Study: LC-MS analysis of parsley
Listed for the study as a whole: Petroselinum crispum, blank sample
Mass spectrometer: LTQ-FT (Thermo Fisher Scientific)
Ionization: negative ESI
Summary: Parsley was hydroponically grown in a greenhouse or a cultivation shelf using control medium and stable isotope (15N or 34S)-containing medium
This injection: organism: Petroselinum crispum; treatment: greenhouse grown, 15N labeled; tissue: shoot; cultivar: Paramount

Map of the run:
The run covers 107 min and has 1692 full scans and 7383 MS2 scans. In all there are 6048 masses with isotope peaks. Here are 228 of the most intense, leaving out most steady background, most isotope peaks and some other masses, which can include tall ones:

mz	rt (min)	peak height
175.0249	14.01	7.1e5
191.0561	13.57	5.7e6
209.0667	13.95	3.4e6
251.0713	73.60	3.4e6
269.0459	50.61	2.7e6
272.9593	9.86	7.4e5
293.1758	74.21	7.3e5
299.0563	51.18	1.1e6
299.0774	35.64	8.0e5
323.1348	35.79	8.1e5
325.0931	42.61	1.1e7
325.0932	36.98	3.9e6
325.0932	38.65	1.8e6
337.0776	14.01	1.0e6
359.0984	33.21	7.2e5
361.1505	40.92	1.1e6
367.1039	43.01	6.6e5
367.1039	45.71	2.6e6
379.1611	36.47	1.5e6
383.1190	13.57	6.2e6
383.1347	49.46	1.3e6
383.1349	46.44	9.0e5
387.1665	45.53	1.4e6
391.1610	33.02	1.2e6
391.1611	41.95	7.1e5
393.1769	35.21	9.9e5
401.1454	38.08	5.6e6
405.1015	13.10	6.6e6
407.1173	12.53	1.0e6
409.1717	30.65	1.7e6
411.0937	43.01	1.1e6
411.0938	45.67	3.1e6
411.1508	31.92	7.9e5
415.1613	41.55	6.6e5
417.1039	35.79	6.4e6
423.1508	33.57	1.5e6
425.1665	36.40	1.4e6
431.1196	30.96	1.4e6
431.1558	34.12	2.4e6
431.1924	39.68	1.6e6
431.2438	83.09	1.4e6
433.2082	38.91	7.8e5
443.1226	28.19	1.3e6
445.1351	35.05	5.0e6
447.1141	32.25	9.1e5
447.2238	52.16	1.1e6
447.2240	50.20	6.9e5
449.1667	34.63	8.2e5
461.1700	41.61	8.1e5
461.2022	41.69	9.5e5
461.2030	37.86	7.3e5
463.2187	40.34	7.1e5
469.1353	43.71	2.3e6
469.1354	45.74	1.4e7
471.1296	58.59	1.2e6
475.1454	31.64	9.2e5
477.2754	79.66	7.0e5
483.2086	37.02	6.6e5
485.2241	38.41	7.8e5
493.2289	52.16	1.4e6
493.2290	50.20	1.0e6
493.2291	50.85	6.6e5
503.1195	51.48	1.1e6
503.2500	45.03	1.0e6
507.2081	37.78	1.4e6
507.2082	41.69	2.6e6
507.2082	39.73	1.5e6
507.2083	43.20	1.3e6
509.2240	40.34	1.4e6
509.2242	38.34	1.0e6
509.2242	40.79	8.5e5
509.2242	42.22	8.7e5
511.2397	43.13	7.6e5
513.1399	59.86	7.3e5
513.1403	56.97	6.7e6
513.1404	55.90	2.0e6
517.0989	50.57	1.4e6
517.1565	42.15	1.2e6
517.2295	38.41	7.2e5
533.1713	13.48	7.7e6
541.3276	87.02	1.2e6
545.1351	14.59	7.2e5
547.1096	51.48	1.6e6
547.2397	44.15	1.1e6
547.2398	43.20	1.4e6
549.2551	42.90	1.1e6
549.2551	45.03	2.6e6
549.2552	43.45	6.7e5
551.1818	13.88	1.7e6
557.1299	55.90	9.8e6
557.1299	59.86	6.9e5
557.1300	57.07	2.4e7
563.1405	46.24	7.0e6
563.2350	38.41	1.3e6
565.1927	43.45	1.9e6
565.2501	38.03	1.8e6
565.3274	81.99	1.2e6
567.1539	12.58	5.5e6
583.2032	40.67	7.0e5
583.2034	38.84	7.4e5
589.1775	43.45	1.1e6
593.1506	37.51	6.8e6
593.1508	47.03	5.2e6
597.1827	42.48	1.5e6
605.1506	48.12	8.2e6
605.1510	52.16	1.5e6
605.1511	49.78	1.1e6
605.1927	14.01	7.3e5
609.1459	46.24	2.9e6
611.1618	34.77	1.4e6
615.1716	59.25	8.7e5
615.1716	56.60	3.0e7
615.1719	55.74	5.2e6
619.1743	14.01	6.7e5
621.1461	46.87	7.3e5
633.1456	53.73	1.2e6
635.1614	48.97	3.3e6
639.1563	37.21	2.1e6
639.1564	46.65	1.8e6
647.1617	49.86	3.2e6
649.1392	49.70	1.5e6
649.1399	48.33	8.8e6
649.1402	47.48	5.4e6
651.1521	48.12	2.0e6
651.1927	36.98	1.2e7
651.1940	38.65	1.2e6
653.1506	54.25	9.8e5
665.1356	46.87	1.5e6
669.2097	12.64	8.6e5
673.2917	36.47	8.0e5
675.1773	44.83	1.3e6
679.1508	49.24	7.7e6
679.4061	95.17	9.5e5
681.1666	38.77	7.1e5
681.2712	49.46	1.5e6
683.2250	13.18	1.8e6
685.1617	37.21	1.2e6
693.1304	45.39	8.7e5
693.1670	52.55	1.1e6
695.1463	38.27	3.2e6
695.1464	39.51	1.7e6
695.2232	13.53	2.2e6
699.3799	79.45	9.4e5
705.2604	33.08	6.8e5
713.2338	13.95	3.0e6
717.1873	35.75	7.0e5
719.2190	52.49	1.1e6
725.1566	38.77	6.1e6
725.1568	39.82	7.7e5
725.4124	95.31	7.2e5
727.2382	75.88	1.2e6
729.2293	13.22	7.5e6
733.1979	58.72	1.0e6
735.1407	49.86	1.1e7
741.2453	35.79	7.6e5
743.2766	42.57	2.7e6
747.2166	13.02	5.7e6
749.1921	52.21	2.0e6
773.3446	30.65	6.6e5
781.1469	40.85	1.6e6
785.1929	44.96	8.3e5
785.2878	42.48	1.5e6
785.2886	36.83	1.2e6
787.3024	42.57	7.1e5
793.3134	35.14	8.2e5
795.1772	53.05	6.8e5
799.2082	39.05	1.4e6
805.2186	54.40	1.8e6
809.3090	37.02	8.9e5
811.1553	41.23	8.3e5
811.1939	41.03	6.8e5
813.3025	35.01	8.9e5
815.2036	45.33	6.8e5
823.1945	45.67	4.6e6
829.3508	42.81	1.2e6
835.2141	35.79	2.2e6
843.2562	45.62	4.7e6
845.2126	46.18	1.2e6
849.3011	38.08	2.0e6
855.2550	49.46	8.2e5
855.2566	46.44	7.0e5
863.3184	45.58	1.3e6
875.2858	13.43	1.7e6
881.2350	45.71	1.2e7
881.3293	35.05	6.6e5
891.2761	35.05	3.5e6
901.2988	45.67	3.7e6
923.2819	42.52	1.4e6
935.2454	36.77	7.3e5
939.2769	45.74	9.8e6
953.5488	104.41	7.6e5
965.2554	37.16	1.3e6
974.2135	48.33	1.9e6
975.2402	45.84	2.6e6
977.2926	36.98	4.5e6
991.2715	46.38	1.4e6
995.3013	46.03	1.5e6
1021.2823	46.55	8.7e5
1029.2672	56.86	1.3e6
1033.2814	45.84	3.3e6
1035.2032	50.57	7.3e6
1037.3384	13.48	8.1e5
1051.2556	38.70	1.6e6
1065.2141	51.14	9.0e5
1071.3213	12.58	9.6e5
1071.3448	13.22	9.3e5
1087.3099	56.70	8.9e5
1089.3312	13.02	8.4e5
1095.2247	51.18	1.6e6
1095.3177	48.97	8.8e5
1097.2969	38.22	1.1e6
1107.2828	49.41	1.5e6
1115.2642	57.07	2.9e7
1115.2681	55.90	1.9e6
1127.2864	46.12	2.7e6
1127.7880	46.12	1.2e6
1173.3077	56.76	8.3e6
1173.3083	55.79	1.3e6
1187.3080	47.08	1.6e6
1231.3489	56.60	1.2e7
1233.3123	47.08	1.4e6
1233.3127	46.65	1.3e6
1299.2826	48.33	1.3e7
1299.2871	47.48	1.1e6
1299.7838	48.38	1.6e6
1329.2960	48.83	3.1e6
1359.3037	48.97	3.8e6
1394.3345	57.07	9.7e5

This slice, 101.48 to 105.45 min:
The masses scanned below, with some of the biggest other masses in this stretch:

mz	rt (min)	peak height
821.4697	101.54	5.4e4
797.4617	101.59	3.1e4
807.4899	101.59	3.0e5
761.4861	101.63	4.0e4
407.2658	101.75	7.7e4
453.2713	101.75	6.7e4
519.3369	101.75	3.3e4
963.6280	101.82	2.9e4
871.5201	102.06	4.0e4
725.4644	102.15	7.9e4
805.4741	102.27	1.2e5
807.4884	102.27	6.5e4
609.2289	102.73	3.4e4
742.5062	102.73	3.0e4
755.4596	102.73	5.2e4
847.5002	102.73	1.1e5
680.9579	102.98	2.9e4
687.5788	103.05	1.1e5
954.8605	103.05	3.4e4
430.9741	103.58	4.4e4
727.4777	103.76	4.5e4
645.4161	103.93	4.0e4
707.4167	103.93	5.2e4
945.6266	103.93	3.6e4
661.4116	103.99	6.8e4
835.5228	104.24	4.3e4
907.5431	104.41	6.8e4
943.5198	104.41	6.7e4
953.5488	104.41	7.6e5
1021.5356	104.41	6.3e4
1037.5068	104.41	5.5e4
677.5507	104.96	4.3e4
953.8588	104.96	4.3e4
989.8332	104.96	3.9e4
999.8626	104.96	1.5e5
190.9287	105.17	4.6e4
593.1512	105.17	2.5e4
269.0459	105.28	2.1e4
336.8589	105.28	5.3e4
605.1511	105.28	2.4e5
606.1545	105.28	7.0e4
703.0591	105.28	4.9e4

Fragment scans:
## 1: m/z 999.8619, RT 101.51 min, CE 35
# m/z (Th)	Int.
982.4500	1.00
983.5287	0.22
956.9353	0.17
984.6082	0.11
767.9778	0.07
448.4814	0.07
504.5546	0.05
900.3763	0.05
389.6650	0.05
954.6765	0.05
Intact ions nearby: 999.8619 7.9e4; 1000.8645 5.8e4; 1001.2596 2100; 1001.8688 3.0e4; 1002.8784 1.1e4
Ion formula probably C63H115O8-. This scan alone may not settle the call. Much of the strong signal is not assigned to this ion.

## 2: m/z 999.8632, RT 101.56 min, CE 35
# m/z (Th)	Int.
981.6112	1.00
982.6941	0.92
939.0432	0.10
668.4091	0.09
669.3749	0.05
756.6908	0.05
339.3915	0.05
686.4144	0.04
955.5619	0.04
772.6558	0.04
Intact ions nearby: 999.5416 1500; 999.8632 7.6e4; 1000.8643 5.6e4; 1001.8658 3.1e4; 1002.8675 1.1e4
Ion formula probably C63H115O8-. This scan alone may not settle the call. Much of the strong signal is not assigned to this ion.

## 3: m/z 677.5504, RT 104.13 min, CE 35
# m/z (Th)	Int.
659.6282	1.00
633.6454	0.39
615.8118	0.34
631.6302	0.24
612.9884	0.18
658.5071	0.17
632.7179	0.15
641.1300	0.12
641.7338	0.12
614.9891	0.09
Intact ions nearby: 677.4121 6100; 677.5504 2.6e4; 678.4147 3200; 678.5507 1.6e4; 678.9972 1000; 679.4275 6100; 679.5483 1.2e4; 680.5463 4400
Likely inorganic or metal-containing ion.

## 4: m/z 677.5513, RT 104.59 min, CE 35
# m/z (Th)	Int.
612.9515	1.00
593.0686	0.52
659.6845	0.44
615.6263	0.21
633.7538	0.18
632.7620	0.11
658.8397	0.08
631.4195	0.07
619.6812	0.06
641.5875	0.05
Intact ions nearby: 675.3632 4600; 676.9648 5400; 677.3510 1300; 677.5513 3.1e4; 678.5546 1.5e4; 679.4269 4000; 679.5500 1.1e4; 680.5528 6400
Likely inorganic or metal-containing ion.

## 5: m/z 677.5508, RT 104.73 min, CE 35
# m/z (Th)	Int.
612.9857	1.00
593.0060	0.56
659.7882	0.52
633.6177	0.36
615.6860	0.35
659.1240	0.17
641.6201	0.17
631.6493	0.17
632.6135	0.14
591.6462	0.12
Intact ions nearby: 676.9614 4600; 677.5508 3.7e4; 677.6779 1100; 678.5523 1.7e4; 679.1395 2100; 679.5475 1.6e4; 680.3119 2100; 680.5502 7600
Likely inorganic or metal-containing ion.

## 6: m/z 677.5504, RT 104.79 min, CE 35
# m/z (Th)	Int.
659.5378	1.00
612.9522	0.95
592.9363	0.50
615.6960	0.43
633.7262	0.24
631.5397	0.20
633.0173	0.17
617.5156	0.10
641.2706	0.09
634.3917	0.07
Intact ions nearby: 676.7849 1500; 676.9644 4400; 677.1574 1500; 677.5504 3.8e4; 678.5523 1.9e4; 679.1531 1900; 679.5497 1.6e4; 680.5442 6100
Likely inorganic or metal-containing ion.

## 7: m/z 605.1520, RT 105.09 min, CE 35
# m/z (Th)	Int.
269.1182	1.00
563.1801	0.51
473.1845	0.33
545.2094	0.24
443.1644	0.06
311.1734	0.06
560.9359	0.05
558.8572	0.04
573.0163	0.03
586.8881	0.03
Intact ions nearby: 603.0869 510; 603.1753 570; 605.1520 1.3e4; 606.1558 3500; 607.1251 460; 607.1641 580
Ion formula probably C28H29O15-. This scan alone may not settle the call.

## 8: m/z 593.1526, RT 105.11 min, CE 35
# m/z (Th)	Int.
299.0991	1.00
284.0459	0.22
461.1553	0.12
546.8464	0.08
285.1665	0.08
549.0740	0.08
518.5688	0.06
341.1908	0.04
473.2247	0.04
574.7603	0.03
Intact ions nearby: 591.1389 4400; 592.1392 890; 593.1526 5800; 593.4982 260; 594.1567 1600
Tentatively kaempferol-3-O-rutinoside, CC1OC(OCC2OC(Oc3c(-c4ccc(O)cc4)oc4cc(O)cc(O)c4c3=O)C(O)C(O)C2O)C(O)C(O)C1O or a related isomer (C27H30O15, [M-H]-). This scan alone may not settle the call.
Assigned peaks: 299.0991: C10H19O10-

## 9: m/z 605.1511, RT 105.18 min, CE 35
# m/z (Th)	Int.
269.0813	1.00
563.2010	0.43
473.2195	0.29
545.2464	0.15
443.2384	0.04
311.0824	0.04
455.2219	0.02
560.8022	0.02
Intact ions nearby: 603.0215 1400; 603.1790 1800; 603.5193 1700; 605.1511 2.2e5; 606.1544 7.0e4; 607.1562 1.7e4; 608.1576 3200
Ion formula probably C28H29O15-. This scan alone may not settle the call.
Assigned peaks: 269.0813: C16H13O4-

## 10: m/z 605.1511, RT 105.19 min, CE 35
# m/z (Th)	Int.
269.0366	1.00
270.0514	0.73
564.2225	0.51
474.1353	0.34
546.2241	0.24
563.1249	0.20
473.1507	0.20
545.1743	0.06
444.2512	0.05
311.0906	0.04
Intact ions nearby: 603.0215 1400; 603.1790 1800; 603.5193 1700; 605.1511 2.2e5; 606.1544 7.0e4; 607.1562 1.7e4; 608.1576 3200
Ion formula probably C28H29O15-. This scan alone may not settle the call. Much of the strong signal is not assigned to this ion.

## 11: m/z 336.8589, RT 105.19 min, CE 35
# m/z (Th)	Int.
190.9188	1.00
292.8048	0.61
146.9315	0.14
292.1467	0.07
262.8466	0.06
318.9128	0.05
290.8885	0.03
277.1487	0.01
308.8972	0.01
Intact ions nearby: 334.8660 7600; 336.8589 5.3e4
Likely inorganic or metal-containing ion. This scan alone may not settle the call.

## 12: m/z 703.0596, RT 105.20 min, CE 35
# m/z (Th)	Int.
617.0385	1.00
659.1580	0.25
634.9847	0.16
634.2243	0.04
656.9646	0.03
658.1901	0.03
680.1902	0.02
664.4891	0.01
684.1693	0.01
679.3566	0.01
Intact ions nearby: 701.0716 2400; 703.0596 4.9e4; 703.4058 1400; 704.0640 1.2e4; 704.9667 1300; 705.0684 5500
Tentative formulas, best first: C19H22F3N2O23-, score 1.00. The first would be C19H23F3N2O23 as [M-H]-.

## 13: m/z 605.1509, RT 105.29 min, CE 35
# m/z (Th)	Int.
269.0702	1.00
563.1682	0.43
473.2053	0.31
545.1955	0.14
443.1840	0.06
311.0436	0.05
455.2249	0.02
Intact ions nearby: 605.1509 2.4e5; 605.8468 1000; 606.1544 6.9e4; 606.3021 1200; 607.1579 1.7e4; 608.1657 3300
Ion formula probably C28H29O15-. This scan alone may not settle the call. Much of the strong signal is not assigned to this ion.

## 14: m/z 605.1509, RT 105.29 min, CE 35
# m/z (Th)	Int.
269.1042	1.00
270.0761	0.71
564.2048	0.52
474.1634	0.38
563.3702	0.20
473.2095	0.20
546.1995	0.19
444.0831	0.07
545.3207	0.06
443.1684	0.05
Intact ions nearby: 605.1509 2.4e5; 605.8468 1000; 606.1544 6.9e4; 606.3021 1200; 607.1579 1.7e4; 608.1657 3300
Ion formula probably C28H29O15-. This scan alone may not settle the call.

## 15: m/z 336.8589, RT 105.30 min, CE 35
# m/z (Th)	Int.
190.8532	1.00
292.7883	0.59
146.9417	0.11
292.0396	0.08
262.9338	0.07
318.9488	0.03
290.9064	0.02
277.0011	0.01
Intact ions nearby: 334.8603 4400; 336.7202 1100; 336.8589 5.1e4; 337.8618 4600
Likely inorganic or metal-containing ion.

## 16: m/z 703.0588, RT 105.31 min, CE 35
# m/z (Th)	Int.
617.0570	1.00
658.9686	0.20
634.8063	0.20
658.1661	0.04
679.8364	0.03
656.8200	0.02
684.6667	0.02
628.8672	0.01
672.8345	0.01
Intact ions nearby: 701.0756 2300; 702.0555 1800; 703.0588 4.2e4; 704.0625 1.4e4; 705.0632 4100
Tentative formulas, best first: C21H23N2O25-, score 0.13. Mass differences fit C3H2O3 to 617.0570.

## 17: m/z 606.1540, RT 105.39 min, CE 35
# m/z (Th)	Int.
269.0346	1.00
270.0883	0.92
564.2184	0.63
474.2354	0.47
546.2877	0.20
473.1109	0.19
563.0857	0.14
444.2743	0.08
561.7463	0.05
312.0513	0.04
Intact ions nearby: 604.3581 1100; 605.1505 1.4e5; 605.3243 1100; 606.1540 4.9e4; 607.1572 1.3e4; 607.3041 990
Ion formula probably C28H29O15-. What was isolated is the M+1 isotope of that ion.

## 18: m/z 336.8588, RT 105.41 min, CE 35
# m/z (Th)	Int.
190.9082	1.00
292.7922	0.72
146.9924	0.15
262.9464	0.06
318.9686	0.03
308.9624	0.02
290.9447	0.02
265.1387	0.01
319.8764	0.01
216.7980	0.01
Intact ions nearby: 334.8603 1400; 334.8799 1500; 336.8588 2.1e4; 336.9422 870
Likely inorganic or metal-containing ion.

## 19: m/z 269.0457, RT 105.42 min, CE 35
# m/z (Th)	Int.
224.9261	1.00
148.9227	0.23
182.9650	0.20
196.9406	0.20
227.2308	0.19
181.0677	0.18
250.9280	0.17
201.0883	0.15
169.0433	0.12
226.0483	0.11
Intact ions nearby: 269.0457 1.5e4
Ion formula probably C15H9O5-. Much of the strong signal is not assigned to this ion.

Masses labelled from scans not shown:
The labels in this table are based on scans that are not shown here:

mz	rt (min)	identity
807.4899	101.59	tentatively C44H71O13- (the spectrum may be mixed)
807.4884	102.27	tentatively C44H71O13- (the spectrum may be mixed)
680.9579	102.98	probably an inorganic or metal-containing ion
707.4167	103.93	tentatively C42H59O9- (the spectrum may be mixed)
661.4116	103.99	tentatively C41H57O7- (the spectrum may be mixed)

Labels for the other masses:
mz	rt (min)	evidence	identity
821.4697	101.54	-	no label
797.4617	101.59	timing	probably [M+Cl]- of the molecule that gives 807.4899 (tentatively C43H70O11)
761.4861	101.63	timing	probably [M-H]- of the molecule that gives 807.4899 (tentatively C43H70O11)
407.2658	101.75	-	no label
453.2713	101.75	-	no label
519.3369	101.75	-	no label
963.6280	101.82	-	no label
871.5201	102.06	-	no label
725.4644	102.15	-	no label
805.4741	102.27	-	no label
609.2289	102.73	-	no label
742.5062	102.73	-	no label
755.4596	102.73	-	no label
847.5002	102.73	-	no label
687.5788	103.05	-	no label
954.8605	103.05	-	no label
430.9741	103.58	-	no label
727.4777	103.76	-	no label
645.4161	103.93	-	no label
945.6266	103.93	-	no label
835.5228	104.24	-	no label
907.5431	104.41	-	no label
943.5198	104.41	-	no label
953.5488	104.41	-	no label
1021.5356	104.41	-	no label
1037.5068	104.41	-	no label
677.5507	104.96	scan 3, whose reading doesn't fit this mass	no label
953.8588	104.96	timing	probably [M-H]- of the molecule that gives 999.8626 (tentatively C62H114O6)
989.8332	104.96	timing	probably [M+Cl]- of the molecule that gives 999.8626 (tentatively C62H114O6)
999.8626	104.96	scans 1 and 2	tentatively C63H115O8- (the spectrum may be mixed), which with 953.8588 and 989.8332 fits [M+HCOO]- of C62H114O6
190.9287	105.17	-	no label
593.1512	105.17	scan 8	tentatively kaempferol-3-O-rutinoside or an isomer, C27H30O15 [M-H]-
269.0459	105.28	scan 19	tentatively C15H9O5- (the spectrum may be mixed)
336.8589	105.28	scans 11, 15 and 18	probably an inorganic or metal-containing ion
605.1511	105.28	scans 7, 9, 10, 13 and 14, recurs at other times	tentatively C28H29O15- (perhaps background, or a peak's tail)
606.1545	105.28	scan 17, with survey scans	probably an isotope peak of 605.1511
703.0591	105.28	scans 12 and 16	no label

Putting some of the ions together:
- At 101.59 min, 3 masses probably come from one molecule, C43H70O11: 807.4899 [M+HCOO]-, 761.4861 [M-H]- and 797.4617 [M+Cl]-.
- At 104.96 min, 3 masses probably come from one molecule, C62H114O6: 999.8626 [M+HCOO]-, 953.8588 [M-H]- and 989.8332 [M+Cl]-.